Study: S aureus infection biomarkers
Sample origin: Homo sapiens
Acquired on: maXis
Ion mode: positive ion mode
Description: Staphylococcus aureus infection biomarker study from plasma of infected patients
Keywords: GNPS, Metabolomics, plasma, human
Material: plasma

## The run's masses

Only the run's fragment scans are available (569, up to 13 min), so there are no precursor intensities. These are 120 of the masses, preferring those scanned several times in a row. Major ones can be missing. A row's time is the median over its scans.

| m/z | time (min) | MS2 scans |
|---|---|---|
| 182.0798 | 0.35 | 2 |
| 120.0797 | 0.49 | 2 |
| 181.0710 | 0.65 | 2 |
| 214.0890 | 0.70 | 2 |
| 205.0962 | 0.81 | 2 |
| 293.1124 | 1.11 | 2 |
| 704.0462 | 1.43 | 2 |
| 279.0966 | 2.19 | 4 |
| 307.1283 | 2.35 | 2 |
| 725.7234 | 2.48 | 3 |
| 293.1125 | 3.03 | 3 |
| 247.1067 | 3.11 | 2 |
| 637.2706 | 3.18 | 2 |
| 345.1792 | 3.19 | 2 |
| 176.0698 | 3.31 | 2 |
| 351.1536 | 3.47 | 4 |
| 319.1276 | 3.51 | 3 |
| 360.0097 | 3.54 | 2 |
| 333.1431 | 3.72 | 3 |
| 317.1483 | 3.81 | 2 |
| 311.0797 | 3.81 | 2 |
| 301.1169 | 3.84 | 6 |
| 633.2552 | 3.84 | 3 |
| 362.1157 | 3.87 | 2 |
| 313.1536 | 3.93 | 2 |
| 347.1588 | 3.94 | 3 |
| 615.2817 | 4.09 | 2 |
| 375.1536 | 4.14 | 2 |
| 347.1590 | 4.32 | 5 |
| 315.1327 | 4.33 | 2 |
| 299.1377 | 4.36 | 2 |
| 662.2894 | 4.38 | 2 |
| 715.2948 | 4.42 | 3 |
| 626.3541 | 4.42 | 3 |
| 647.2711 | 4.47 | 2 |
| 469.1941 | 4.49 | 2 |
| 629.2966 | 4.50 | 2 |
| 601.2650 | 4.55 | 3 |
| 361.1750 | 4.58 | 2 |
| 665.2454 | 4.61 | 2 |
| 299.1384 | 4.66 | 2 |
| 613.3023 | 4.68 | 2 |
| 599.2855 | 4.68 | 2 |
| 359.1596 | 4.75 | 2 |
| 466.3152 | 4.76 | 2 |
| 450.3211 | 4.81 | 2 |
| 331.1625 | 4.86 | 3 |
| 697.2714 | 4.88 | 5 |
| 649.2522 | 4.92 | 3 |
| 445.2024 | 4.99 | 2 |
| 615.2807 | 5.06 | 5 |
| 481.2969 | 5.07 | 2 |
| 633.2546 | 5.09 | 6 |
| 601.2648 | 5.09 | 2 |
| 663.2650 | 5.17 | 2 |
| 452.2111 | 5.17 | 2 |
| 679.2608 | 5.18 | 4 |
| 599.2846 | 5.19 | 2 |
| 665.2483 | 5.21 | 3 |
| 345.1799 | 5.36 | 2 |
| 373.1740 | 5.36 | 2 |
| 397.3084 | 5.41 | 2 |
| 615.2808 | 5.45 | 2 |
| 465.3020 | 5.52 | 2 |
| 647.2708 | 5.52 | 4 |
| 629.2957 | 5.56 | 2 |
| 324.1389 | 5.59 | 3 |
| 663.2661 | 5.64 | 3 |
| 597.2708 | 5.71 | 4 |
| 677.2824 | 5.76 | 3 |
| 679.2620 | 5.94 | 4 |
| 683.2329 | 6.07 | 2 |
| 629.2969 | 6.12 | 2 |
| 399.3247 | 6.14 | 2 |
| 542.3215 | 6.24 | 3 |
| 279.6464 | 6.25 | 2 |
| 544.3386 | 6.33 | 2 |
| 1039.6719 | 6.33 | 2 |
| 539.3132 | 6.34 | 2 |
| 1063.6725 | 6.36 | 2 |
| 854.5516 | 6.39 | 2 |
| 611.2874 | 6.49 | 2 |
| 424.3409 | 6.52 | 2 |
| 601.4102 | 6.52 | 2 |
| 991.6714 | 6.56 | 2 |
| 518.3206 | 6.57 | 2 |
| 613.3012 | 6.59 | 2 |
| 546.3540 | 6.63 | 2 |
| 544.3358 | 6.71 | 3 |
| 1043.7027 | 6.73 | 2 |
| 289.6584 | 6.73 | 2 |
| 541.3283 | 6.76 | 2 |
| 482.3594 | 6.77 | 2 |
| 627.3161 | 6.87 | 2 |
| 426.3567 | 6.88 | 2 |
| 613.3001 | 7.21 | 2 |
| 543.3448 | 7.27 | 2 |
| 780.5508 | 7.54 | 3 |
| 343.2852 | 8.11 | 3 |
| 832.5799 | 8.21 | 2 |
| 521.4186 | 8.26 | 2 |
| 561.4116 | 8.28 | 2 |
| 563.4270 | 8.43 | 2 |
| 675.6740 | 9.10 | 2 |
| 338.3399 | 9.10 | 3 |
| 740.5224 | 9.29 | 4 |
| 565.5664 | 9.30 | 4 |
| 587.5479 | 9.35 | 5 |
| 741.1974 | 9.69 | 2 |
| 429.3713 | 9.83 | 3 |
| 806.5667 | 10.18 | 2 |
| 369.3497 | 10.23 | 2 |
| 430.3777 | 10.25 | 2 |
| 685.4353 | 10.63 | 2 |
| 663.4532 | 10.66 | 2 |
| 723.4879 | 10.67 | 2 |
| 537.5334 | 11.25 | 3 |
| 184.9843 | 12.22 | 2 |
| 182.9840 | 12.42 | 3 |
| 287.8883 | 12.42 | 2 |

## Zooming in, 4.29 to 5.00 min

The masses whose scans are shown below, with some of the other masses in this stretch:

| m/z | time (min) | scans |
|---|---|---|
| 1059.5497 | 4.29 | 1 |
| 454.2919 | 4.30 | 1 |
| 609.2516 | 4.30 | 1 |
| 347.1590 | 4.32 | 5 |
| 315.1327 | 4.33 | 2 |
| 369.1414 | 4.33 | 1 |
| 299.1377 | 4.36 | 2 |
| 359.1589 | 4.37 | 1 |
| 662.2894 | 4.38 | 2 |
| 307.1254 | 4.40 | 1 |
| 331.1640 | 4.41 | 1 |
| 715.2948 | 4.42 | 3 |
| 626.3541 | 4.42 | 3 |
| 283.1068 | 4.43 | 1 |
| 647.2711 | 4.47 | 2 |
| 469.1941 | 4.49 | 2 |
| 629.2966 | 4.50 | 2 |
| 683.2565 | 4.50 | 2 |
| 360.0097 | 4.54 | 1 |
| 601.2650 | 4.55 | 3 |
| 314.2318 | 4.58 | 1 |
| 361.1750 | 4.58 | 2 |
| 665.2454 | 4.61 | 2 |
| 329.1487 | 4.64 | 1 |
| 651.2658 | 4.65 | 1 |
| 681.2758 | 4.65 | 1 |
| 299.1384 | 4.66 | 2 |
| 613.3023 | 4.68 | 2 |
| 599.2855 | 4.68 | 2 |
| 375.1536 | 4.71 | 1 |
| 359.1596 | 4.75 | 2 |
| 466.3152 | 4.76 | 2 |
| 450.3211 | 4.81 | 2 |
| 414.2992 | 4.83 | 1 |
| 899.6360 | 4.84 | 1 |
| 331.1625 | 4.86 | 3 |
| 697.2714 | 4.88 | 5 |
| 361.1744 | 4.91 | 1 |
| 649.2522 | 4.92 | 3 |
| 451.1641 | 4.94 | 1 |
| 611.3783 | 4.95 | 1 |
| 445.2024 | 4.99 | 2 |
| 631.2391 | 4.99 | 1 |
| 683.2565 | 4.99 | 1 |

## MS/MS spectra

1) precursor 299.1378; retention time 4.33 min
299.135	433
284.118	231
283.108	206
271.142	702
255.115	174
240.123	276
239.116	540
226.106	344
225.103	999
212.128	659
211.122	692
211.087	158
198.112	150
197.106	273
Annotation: Composition C17H19N2O3+; not identified further. (p = 0.99).
Peak formulas, by exact mass: 197.106 C13H13N2+ (loss of C4H6O3) | 211.122 C14H15N2+ (loss of C3H4O3) | 225.103 C14H13N2O+ (loss of C3H6O2) | 239.116 C15H15N2O+ (loss of C2H4O2) | 271.142 C16H19N2O2+ (loss of CO) | 283.108 C16H15N2O3+ (loss of CH4) | 299.135 precursor

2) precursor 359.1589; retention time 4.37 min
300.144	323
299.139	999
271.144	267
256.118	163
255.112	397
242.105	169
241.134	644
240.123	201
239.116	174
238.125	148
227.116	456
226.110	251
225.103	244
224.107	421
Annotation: Ion formula probably C19H23N2O5+. (p = 0.54).
Peak formulas, by exact mass: 224.107 C15H14NO+ (loss of C4H9NO4) | 227.116 C14H15N2O+ (loss of C5H8O4) | 239.116 C15H15N2O+ (loss of C4H8O4) | 240.123 C12H18NO4+ (loss of C7H5NO) | 255.112 C15H15N2O2+ (loss of C4H8O3) | 271.144 C16H19N2O2+ (loss of C3H4O3) | 299.139 C17H19N2O3+ (loss of C2H4O2)

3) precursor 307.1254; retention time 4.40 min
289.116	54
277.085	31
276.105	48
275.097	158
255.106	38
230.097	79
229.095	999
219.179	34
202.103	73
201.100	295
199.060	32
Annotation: Composition C15H19N2O5+; not identified further. (p = 0.95).
Peak formulas, by exact mass: 201.100 C12H13N2O+ (loss of C3H6O4) | 229.095 C13H13N2O2+ (loss of C2H6O3) | 289.116 C15H17N2O4+ (loss of H2O)

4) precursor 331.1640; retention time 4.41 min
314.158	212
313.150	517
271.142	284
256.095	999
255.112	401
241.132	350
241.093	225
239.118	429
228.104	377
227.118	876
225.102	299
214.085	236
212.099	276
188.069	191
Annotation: C18H23N2O4+; most likely C18H22N2O4 as [M+H]+. No structure assigned. (p = 0.82).
Peak formulas, by exact mass: 188.069 C11H10NO2+ (loss of C7H13NO2) | 214.085 C13H12NO2+ (loss of C5H11NO2) | 225.102 C14H13N2O+ (loss of C4H10O3) | 227.118 C14H15N2O+ (loss of C4H8O3) | 239.118 C15H15N2O+ (loss of C3H8O3) | 241.132 C15H17N2O+ (loss of C3H6O3) | 255.112 C15H15N2O2+ (loss of C3H8O2) | 256.095 C15H14NO3+ (loss of C3H9NO) | 271.142 C16H19N2O2+ (loss of C2H4O2) | 313.150 C18H21N2O3+ (loss of H2O)

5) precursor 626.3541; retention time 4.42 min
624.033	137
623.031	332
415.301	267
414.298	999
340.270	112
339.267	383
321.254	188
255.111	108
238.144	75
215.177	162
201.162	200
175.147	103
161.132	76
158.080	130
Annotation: C32H52NO11+; most likely C32H51NO11 as [M+H]+. No structure assigned. (p = 0.93). Likely class: Steroids and steroid derivatives.
Structure candidates for C32H51NO11 [M+H]+, most likely first: 23% Glycochenodeoxycholic acid 3-glucuronide, CC(CCC(=O)NCC(=O)O)C1CCC2C3C(O)CC4CC(OC5OC(C(=O)O)C(O)C(O)C5O)CCC4(C)C3CCC12C | 13% CC(CCC(=O)NCC(=O)O)C1CCC2C3CCC4CC(OC5OC(C(=O)O)C(O)C(O)C5O)CCC4(C)C3CC(O)C12C (in silico) | 64% other
Peak formulas, by exact mass: 158.080 C7H12NO3+ | 161.132 C12H17+ | 175.147 C13H19+ | 201.162 C15H21+ | 215.177 C16H23+ | 321.254 C24H33+ | 339.267 C24H35O+ | 414.298 C26H40NO3+

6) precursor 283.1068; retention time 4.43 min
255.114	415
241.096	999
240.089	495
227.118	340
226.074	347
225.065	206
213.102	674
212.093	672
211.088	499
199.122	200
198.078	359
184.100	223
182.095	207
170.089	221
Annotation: Composition C16H15N2O3+; not identified further. (p = 0.94).
Peak formulas, by exact mass: 182.095 C13H12N+ (loss of C3H3NO3) | 199.122 C13H15N2+ (loss of C3O3) | 213.102 C13H13N2O+ (loss of C3H2O2) | 225.065 C13H9N2O2+ (loss of C3H6O) | 227.118 C14H15N2O+ (loss of C2O2) | 241.096 C14H13N2O2+ (loss of C2H2O)

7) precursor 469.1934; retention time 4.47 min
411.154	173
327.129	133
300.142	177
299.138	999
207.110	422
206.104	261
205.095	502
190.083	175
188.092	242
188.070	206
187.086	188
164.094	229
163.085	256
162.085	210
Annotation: Ion formula probably C25H29N2O7+. (p = 0.57).
Peak formulas, by exact mass: 163.085 C9H11N2O+ | 187.086 C11H11N2O+ | 188.070 C11H10NO2+ | 188.092 C8H14NO4+ | 205.095 C11H13N2O2+ | 207.110 C11H15N2O2+ | 299.138 C17H19N2O3+ (loss of C8H10O4) | 411.154 C22H23N2O6+ (loss of C3H6O)

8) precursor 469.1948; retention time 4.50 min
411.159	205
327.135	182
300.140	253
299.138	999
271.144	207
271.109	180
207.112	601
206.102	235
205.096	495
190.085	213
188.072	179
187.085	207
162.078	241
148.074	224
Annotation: Ion formula probably C25H29N2O7+. (p = 0.57).
Peak formulas, by exact mass: 148.074 C9H10NO+ | 187.085 C11H11N2O+ | 190.085 C11H12NO2+ | 205.096 C11H13N2O2+ | 206.102 C8H16NO5+ | 207.112 C11H15N2O2+ | 271.109 C20H15O+ (loss of C5H14N2O6) | 299.138 C17H19N2O3+ (loss of C8H10O4)

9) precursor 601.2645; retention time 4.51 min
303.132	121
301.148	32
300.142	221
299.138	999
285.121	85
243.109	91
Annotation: Composition C33H37N4O7+; not identified further. (p = 0.95). Likely class: Tetrapyrroles and derivatives.
Peak formulas, by exact mass: 285.121 C16H17N2O3+ | 299.138 C17H19N2O3+ | 303.132 C16H19N2O4+

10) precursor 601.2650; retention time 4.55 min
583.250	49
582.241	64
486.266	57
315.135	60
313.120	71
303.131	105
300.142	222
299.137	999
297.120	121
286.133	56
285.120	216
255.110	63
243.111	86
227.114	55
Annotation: C33H37N4O7+; most likely C33H36N4O7 as [M+H]+. No structure assigned. (p = 0.89). Likely class: Tetrapyrroles and derivatives.
Peak formulas, by exact mass: 243.111 C14H15N2O2+ | 255.110 C15H15N2O2+ | 286.133 C19H16N3+ | 299.137 C17H19N2O3+ | 303.131 C16H19N2O4+ | 313.120 C22H17O2+ | 315.135 C22H19O2+ | 583.250 C33H35N4O6+ (loss of H2O)

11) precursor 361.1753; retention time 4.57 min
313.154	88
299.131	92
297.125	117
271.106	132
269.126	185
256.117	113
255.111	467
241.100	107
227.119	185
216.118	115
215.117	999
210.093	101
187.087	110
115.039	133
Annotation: C19H25N2O5+; most likely C19H24N2O5 as [M+H]+. No structure assigned. A better scan would help confirm this. (p = 0.84).
Peak formulas, by exact mass: 115.039 C5H7O3+ | 187.087 C11H11N2O+ (loss of C8H14O4) | 215.117 C13H15N2O+ (loss of C6H10O4) | 255.111 C15H15N2O2+ (loss of C4H10O3) | 269.126 C16H17N2O2+ (loss of C3H8O3) | 271.106 C15H15N2O3+ (loss of C4H10O2) | 313.154 C18H21N2O3+ (loss of CH4O2)

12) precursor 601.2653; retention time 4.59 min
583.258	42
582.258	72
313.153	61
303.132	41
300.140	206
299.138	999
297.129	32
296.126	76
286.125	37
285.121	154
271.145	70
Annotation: C33H37N4O7+; most likely C33H36N4O7 as [M+H]+. No structure assigned. (p = 0.91). Likely class: Tetrapyrroles and derivatives.
Peak formulas, by exact mass: 285.121 C16H17N2O3+ | 296.126 C18H18NO3+ | 299.138 C17H19N2O3+ | 303.132 C16H19N2O4+ | 313.153 C18H21N2O3+

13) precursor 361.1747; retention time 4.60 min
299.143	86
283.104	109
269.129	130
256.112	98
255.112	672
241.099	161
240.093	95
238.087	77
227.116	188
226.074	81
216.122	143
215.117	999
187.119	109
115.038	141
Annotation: C19H25N2O5+; most likely C19H24N2O5 as [M+H]+. No structure assigned. A better scan would help confirm this. (p = 0.85).
Peak formulas, by exact mass: 115.038 C5H7O3+ | 215.117 C13H15N2O+ (loss of C6H10O4) | 227.116 C14H15N2O+ (loss of C5H10O4) | 255.112 C15H15N2O2+ (loss of C4H10O3) | 269.129 C16H17N2O2+ (loss of C3H8O3) | 283.104 C16H15N2O3+

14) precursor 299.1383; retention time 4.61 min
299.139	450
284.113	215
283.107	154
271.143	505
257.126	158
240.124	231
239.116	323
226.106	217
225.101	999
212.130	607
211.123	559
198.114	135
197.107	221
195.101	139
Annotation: Composition C17H19N2O3+; not identified further. (p = 0.99).
Peak formulas, by exact mass: 195.101 C11H15O3+ (loss of C6H4N2) | 197.107 C13H13N2+ (loss of C4H6O3) | 211.123 C14H15N2+ (loss of C3H4O3) | 225.101 C14H13N2O+ (loss of C3H6O2) | 239.116 C15H15N2O+ (loss of C2H4O2) | 257.126 C15H17N2O2+ (loss of C2H2O) | 271.143 C16H19N2O2+ (loss of CO) | 283.107 C16H15N2O3+ (loss of CH4) | 299.139 precursor

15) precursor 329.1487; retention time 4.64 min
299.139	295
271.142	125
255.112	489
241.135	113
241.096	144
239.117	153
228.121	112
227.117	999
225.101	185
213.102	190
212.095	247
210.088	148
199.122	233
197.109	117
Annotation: C18H21N2O4+; most likely C18H20N2O4 as [M+H]+. No structure assigned. (p = 0.91).
Structure candidates for C18H20N2O4 [M+H]+, most likely first: 18% C=CC1=C(C)C(=O)NC1=Cc1[nH]c(C=O)c(CCC(=O)OC)c1C | 6% C=CC1=C(C)C(=Cc2[nH]c(C=O)c(CCC(=O)OC)c2C)NC1=O | 3% CCC1=C2CCc3c([nH]c(C=O)c3CCC(=O)OC)C=C2NC1=O | 73% other
Peak formulas, by exact mass: 199.122 C13H15N2+ (loss of C5H6O4) | 213.102 C13H13N2O+ (loss of C5H8O3) | 225.101 C14H13N2O+ (loss of C4H8O3) | 227.117 C14H15N2O+ (loss of C4H6O3) | 239.117 C15H15N2O+ (loss of C3H6O3) | 241.096 C14H13N2O2+ (loss of C4H8O2) | 255.112 C15H15N2O2+ (loss of C3H6O2) | 271.142 C16H19N2O2+ (loss of C2H2O2) | 299.139 C17H19N2O3+ (loss of CH2O)

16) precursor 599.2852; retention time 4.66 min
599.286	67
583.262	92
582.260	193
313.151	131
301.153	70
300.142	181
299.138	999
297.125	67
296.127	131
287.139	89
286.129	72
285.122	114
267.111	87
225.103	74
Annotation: C34H39N4O6+; most likely C34H38N4O6 as [M+H]+. No structure assigned. (p = 0.98). Likely class: Tetrapyrroles and derivatives.
Peak formulas, by exact mass: 225.103 C14H13N2O+ | 267.111 C16H15N2O2+ | 285.122 C16H17N2O3+ | 286.129 C13H20NO6+ | 296.127 C18H18NO3+ | 297.125 C22H17O+ | 299.138 C17H19N2O3+ | 301.153 C17H21N2O3+ | 582.260 C34H36N3O6+ (loss of NH3) | 599.286 precursor

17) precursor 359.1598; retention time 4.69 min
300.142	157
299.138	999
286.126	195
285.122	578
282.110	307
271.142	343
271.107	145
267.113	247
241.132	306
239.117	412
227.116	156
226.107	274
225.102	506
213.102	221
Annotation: C19H23N2O5+; most likely C19H22N2O5 as [M+H]+. No structure assigned. (p = 0.88).
Peak formulas, by exact mass: 213.102 C13H13N2O+ (loss of C6H10O4) | 225.102 C14H13N2O+ (loss of C5H10O4) | 226.107 C11H16NO4+ (loss of C8H7NO) | 227.116 C14H15N2O+ (loss of C5H8O4) | 239.117 C15H15N2O+ (loss of C4H8O4) | 241.132 C15H17N2O+ (loss of C4H6O4) | 267.113 C16H15N2O2+ (loss of C3H8O3) | 271.107 C15H15N2O3+ (loss of C4H8O2) | 271.142 C16H19N2O2+ (loss of C3H4O3) | 282.110 C17H16NO3+ (loss of C2H7NO2) | 285.122 C16H17N2O3+ (loss of C3H6O2) | 299.138 C17H19N2O3+ (loss of C2H4O2)

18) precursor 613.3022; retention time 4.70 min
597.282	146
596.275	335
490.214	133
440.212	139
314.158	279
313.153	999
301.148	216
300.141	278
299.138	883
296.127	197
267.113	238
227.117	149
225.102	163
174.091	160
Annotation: C35H41N4O6+; most likely C35H40N4O6 as [M+H]+. No structure assigned. (p = 0.94).
Structure candidates for C35H40N4O6 [M+H]+, most likely first: 13% C=CC1=C(C)C(=Cc2[nH]c(CC3N=C(C=C4NC(=O)C(C)=C4C=C)C(C)=C3CCC(=O)OC)c(CCC(=O)OC)c2C)NC1=O (in silico) | 87% other
Peak formulas, by exact mass: 174.091 C11H12NO+ | 225.102 C14H13N2O+ | 227.117 C14H15N2O+ | 267.113 C16H15N2O2+ | 296.127 C18H18NO3+ | 299.138 C17H19N2O3+ | 301.148 C12H21N4O5+ | 313.153 C18H21N2O3+ | 596.275 C35H38N3O6+ (loss of NH3)

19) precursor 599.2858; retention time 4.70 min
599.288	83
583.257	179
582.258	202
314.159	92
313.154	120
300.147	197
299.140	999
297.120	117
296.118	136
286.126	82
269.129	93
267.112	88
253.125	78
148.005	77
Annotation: Ion formula probably C34H39N4O6+. (p = 0.52). Likely class: Tetrapyrroles and derivatives.
Structure candidates for C34H38N4O6 [M+H]+, most likely first: 23% CN1CCC23c4c5ccc(O)c4OC2C(=NN=C2CCC4(O)C6Cc7ccc(O)c8c7C4(CCN6C)C2O8)CCC3(O)C1C5 | 77% other
Peak formulas, by exact mass: 267.112 C16H15N2O2+ | 286.126 C13H20NO6+ | 299.140 C22H19O+ | 300.147 C20H18N3+ | 313.154 C18H21N2O3+ | 314.159 C15H24NO6+ | 582.258 C34H36N3O6+ (loss of NH3) | 599.288 precursor

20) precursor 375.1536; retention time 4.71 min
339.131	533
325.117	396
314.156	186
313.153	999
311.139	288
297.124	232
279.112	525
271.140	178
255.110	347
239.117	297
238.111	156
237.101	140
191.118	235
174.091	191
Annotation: Ion formula probably C19H23N2O6+. (p = 0.56).
Peak formulas, by exact mass: 174.091 C11H12NO+ | 237.101 C15H13N2O+ (loss of C4H10O5) | 239.117 C15H15N2O+ (loss of C4H8O5) | 255.110 C15H15N2O2+ (loss of C4H8O4) | 279.112 C17H15N2O2+ | 311.139 C18H19N2O3+ (loss of CH2O2 + H2O) | 313.153 C18H21N2O3+ (loss of CH2O3) | 325.117 C18H17N2O4+ | 339.131 C19H19N2O4+ (loss of 2 H2O)

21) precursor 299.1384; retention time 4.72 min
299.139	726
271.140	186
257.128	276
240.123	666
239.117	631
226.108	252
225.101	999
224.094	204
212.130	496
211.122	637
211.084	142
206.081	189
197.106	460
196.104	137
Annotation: Composition C17H19N2O3+; not identified further. (p = 0.99).
Peak formulas, by exact mass: 197.106 C13H13N2+ (loss of C4H6O3) | 206.081 C11H12NO3+ (loss of C6H7N) | 211.084 C13H11N2O+ (loss of C4H8O2) | 211.122 C14H15N2+ (loss of C3H4O3) | 225.101 C14H13N2O+ (loss of C3H6O2) | 239.117 C15H15N2O+ (loss of C2H4O2) | 257.128 C15H17N2O2+ (loss of C2H2O) | 271.140 C16H19N2O2+ (loss of CO) | 299.139 precursor

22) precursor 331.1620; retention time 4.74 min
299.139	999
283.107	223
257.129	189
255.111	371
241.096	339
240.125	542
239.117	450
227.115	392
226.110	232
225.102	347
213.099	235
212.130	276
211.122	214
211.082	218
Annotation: C18H23N2O4+; most likely C18H22N2O4 as [M+H]+. No structure assigned. A better scan would help confirm this. (p = 0.76).
Structure candidates for C18H22N2O4 [M+H]+, most likely first: 6% CCC1=C(C)C(=O)NC1=Cc1[nH]c(C=O)c(CCC(=O)OC)c1C | 5% CCC1=C(C)C(=Cc2[nH]c(C=O)c(CCC(=O)OC)c2C)NC1=O | 89% other
Peak formulas, by exact mass: 211.122 C14H15N2+ (loss of C4H8O4) | 225.102 C14H13N2O+ (loss of C4H10O3) | 227.115 C14H15N2O+ (loss of C4H8O3) | 239.117 C15H15N2O+ (loss of C3H8O3) | 241.096 C14H13N2O2+ (loss of C4H10O2) | 255.111 C15H15N2O2+ (loss of C3H8O2) | 257.129 C15H17N2O2+ (loss of C3H6O2) | 283.107 C16H15N2O3+ | 299.139 C17H19N2O3+ (loss of CH4O)

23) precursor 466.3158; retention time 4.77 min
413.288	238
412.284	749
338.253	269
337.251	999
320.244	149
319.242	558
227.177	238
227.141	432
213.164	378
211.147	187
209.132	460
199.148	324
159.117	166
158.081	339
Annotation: [M+H]+, C26H43NO6, CC(CCC(=O)NCC(=O)O)C1CCC2C3C(O)CC4CC(O)CCC4(C)C3CC(O)C12C, glycocholic acid [level 2]. Compound class: Steroids and steroid derivatives.
Peak formulas, by exact mass: 158.081 C7H12NO3+ | 159.117 C12H15+ | 199.148 C15H19+ | 209.132 C16H17+ | 211.147 C16H19+ | 213.164 C16H21+ | 227.141 C16H19O+ | 227.177 C17H23+ | 319.242 C24H31+ | 337.251 C24H33O+ | 412.284 C26H38NO3+ (loss of 3 H2O)

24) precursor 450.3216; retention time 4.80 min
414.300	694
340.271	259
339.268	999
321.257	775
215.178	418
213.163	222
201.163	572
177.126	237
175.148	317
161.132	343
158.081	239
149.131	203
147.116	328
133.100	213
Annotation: C26H43NO5, seen as [M+H]+. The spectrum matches Glycoursodeoxycholic acid, CC(CCC(=O)NCC(=O)O)C1CCC2C3C(O)CC4CC(O)CCC4(C)C3CCC12C (MSI level 2). Could also be glycodeoxycholic acid (CC(CCC(=O)NCC(=O)O)C1CCC2C3CCC4CC(O)CCC4(C)C3CC(O)C12C). Compound class: Steroids and steroid derivatives.
Peak formulas, by exact mass: 133.100 C10H13+ | 147.116 C11H15+ | 149.131 C11H17+ | 158.081 C7H12NO3+ | 161.132 C12H17+ | 175.148 C13H19+ | 177.126 C12H17O+ | 201.163 C15H21+ | 213.163 C16H21+ | 215.178 C16H23+ | 321.257 C24H33+ | 339.268 C24H35O+ | 414.300 C26H40NO3+ (loss of 2 H2O)

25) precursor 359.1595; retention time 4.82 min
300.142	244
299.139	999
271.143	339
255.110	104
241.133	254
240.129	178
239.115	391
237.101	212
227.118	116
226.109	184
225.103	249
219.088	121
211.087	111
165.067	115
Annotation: C19H23N2O5+; most likely C19H22N2O5 as [M+H]+. No structure assigned. A better scan would help confirm this. (p = 0.76).
Peak formulas, by exact mass: 211.087 C13H11N2O+ (loss of C6H12O4) | 225.103 C14H13N2O+ (loss of C5H10O4) | 227.118 C14H15N2O+ (loss of C5H8O4) | 237.101 C15H13N2O+ (loss of C4H10O4) | 239.115 C15H15N2O+ (loss of C4H8O4) | 241.133 C15H17N2O+ (loss of C4H6O4) | 255.110 C15H15N2O2+ (loss of C4H8O3) | 271.143 C16H19N2O2+ (loss of C3H4O3) | 299.139 C17H19N2O3+ (loss of C2H4O2)

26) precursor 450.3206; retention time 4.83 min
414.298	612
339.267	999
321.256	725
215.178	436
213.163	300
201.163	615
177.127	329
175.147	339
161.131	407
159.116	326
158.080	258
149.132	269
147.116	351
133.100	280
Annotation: Glycoursodeoxycholic acid, C26H43NO5, [M+H]+, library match (level 2). SMILES CC(CCC(=O)NCC(=O)O)C1CCC2C3C(O)CC4CC(O)CCC4(C)C3CCC12C The spectrum does not separate it from glycodeoxycholic acid (CC(CCC(=O)NCC(=O)O)C1CCC2C3CCC4CC(O)CCC4(C)C3CC(O)C12C). Compound class: Steroids and steroid derivatives.
Peak formulas, by exact mass: 133.100 C10H13+ | 147.116 C11H15+ | 149.132 C11H17+ | 158.080 C7H12NO3+ | 159.116 C12H15+ | 161.131 C12H17+ | 175.147 C13H19+ | 177.127 C12H17O+ | 201.163 C15H21+ | 213.163 C16H21+ | 215.178 C16H23+ | 321.256 C24H33+ | 339.267 C24H35O+ | 414.298 C26H40NO3+ (loss of 2 H2O)

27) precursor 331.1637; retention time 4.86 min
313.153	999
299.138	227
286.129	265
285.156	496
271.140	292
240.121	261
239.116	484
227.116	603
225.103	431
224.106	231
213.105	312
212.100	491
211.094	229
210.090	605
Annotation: C18H23N2O4+; most likely C18H22N2O4 as [M+H]+. No structure assigned. (p = 0.91).
Structure candidates for C18H22N2O4 [M+H]+, most likely first: 7% CCC1=C(C)C(=O)NC1=Cc1[nH]c(C=O)c(CCC(=O)OC)c1C | 6% CCC1=C(C)C(=Cc2[nH]c(C=O)c(CCC(=O)OC)c2C)NC1=O | 87% other
Peak formulas, by exact mass: 210.090 C14H12NO+ (loss of C4H11NO3) | 224.106 C15H14NO+ (loss of C3H9NO3) | 227.116 C14H15N2O+ (loss of C4H8O3) | 239.116 C15H15N2O+ (loss of C3H8O3) | 240.121 C12H18NO4+ (loss of C6H5N) | 271.140 C16H19N2O2+ (loss of C2H4O2) | 285.156 C17H21N2O2+ (loss of CH2O2) | 299.138 C17H19N2O3+ (loss of CH4O) | 313.153 C18H21N2O3+ (loss of H2O)

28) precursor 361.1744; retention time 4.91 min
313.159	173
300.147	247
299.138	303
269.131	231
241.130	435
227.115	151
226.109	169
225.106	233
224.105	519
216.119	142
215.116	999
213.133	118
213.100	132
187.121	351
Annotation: Ion formula probably C19H25N2O5+. A better scan would help confirm this. (p = 0.69).
Peak formulas, by exact mass: 187.121 C12H15N2+ (loss of C7H10O5) | 213.100 C13H13N2O+ (loss of C6H12O4) | 215.116 C13H15N2O+ (loss of C6H10O4) | 224.105 C15H14NO+ (loss of C4H11NO4) | 227.115 C14H15N2O+ (loss of C5H10O4) | 299.138 C17H19N2O3+ (loss of C2H6O2)

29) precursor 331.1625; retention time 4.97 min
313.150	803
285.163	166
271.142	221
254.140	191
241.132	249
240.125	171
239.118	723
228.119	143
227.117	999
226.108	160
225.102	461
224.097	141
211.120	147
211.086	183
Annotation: C18H23N2O4+; most likely C18H22N2O4 as [M+H]+. No structure assigned. A better scan would help confirm this. (p = 0.82).
Structure candidates for C18H22N2O4 [M+H]+, most likely first: 6% CCC1=C(C)C(=O)NC1=Cc1[nH]c(C=O)c(CCC(=O)OC)c1C | 5% CCC1=C(C)C(=Cc2[nH]c(C=O)c(CCC(=O)OC)c2C)NC1=O | 89% other
Peak formulas, by exact mass: 211.086 C13H11N2O+ (loss of C5H12O3) | 211.120 C14H15N2+ (loss of C4H8O4) | 225.102 C14H13N2O+ (loss of C4H10O3) | 227.117 C14H15N2O+ (loss of C4H8O3) | 239.118 C15H15N2O+ (loss of C3H8O3) | 241.132 C15H17N2O+ (loss of C3H6O3) | 271.142 C16H19N2O2+ (loss of C2H4O2) | 313.150 C18H21N2O3+ (loss of H2O)

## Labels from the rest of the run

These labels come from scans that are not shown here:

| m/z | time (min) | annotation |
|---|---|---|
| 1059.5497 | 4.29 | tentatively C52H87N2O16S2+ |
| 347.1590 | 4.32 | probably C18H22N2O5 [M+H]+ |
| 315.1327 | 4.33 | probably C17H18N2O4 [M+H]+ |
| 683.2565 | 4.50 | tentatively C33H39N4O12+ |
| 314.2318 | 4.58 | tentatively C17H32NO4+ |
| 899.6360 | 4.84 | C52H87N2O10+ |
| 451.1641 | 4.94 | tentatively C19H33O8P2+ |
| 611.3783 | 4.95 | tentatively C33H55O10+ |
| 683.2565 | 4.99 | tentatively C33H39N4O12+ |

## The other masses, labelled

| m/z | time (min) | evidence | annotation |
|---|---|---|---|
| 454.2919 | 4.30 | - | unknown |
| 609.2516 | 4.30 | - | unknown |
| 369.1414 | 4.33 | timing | probably [M+Na]+ of the molecule that gives 347.1590 (C18H22N2O5) |
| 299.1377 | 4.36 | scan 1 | C17H19N2O3+ |
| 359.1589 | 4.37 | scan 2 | tentatively C19H23N2O5+ |
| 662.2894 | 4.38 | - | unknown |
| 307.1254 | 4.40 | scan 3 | C15H19N2O5+ |
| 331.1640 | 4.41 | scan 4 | probably C18H22N2O4 [M+H]+ |
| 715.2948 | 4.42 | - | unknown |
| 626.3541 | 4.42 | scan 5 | probably C32H51NO11 [M+H]+ |
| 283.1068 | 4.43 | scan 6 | C16H15N2O3+ |
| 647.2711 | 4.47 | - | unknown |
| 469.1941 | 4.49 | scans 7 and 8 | tentatively C25H29N2O7+ |
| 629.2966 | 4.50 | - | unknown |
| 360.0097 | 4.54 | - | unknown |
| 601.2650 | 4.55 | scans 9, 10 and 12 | probably C33H36N4O7 [M+H]+ |
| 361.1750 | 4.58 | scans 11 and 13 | probably C19H24N2O5 [M+H]+ |
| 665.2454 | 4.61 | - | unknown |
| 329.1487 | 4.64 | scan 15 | probably C18H20N2O4 [M+H]+ |
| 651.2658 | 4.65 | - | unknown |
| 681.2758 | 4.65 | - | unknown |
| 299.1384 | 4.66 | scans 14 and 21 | C17H19N2O3+ |
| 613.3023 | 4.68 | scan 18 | probably C35H40N4O6 [M+H]+ |
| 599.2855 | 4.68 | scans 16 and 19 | probably C34H38N4O6 [M+H]+ |
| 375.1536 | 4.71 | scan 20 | tentatively C19H23N2O6+ |
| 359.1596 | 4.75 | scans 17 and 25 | probably C19H22N2O5 [M+H]+ |
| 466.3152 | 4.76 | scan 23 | putatively glycocholic acid, C26H43NO6 [M+H]+ |
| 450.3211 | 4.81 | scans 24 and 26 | putatively Glycoursodeoxycholic acid or an isomer, C26H43NO5 [M+H]+ |
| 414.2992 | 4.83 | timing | probably [M+H-2H2O]+ of the molecule that gives 450.3211 (putatively Glycoursodeoxycholic acid or an isomer) |
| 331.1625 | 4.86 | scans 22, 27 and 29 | probably C18H22N2O4 [M+H]+ |
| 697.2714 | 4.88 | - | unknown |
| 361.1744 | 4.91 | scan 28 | tentatively C19H25N2O5+ |
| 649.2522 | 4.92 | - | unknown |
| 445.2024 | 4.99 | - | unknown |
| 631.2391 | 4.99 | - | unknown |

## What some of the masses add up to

- At 4.32 min, 2 masses probably come from one molecule, C18H22N2O5: 347.1590 [M+H]+ and 369.1414 [M+Na]+.
- At 4.81 min, 2 masses probably come from one molecule, putatively Glycoursodeoxycholic acid or an isomer (C26H43NO5): 450.3211 [M+H]+ and 414.2992 [M+H-2H2O]+.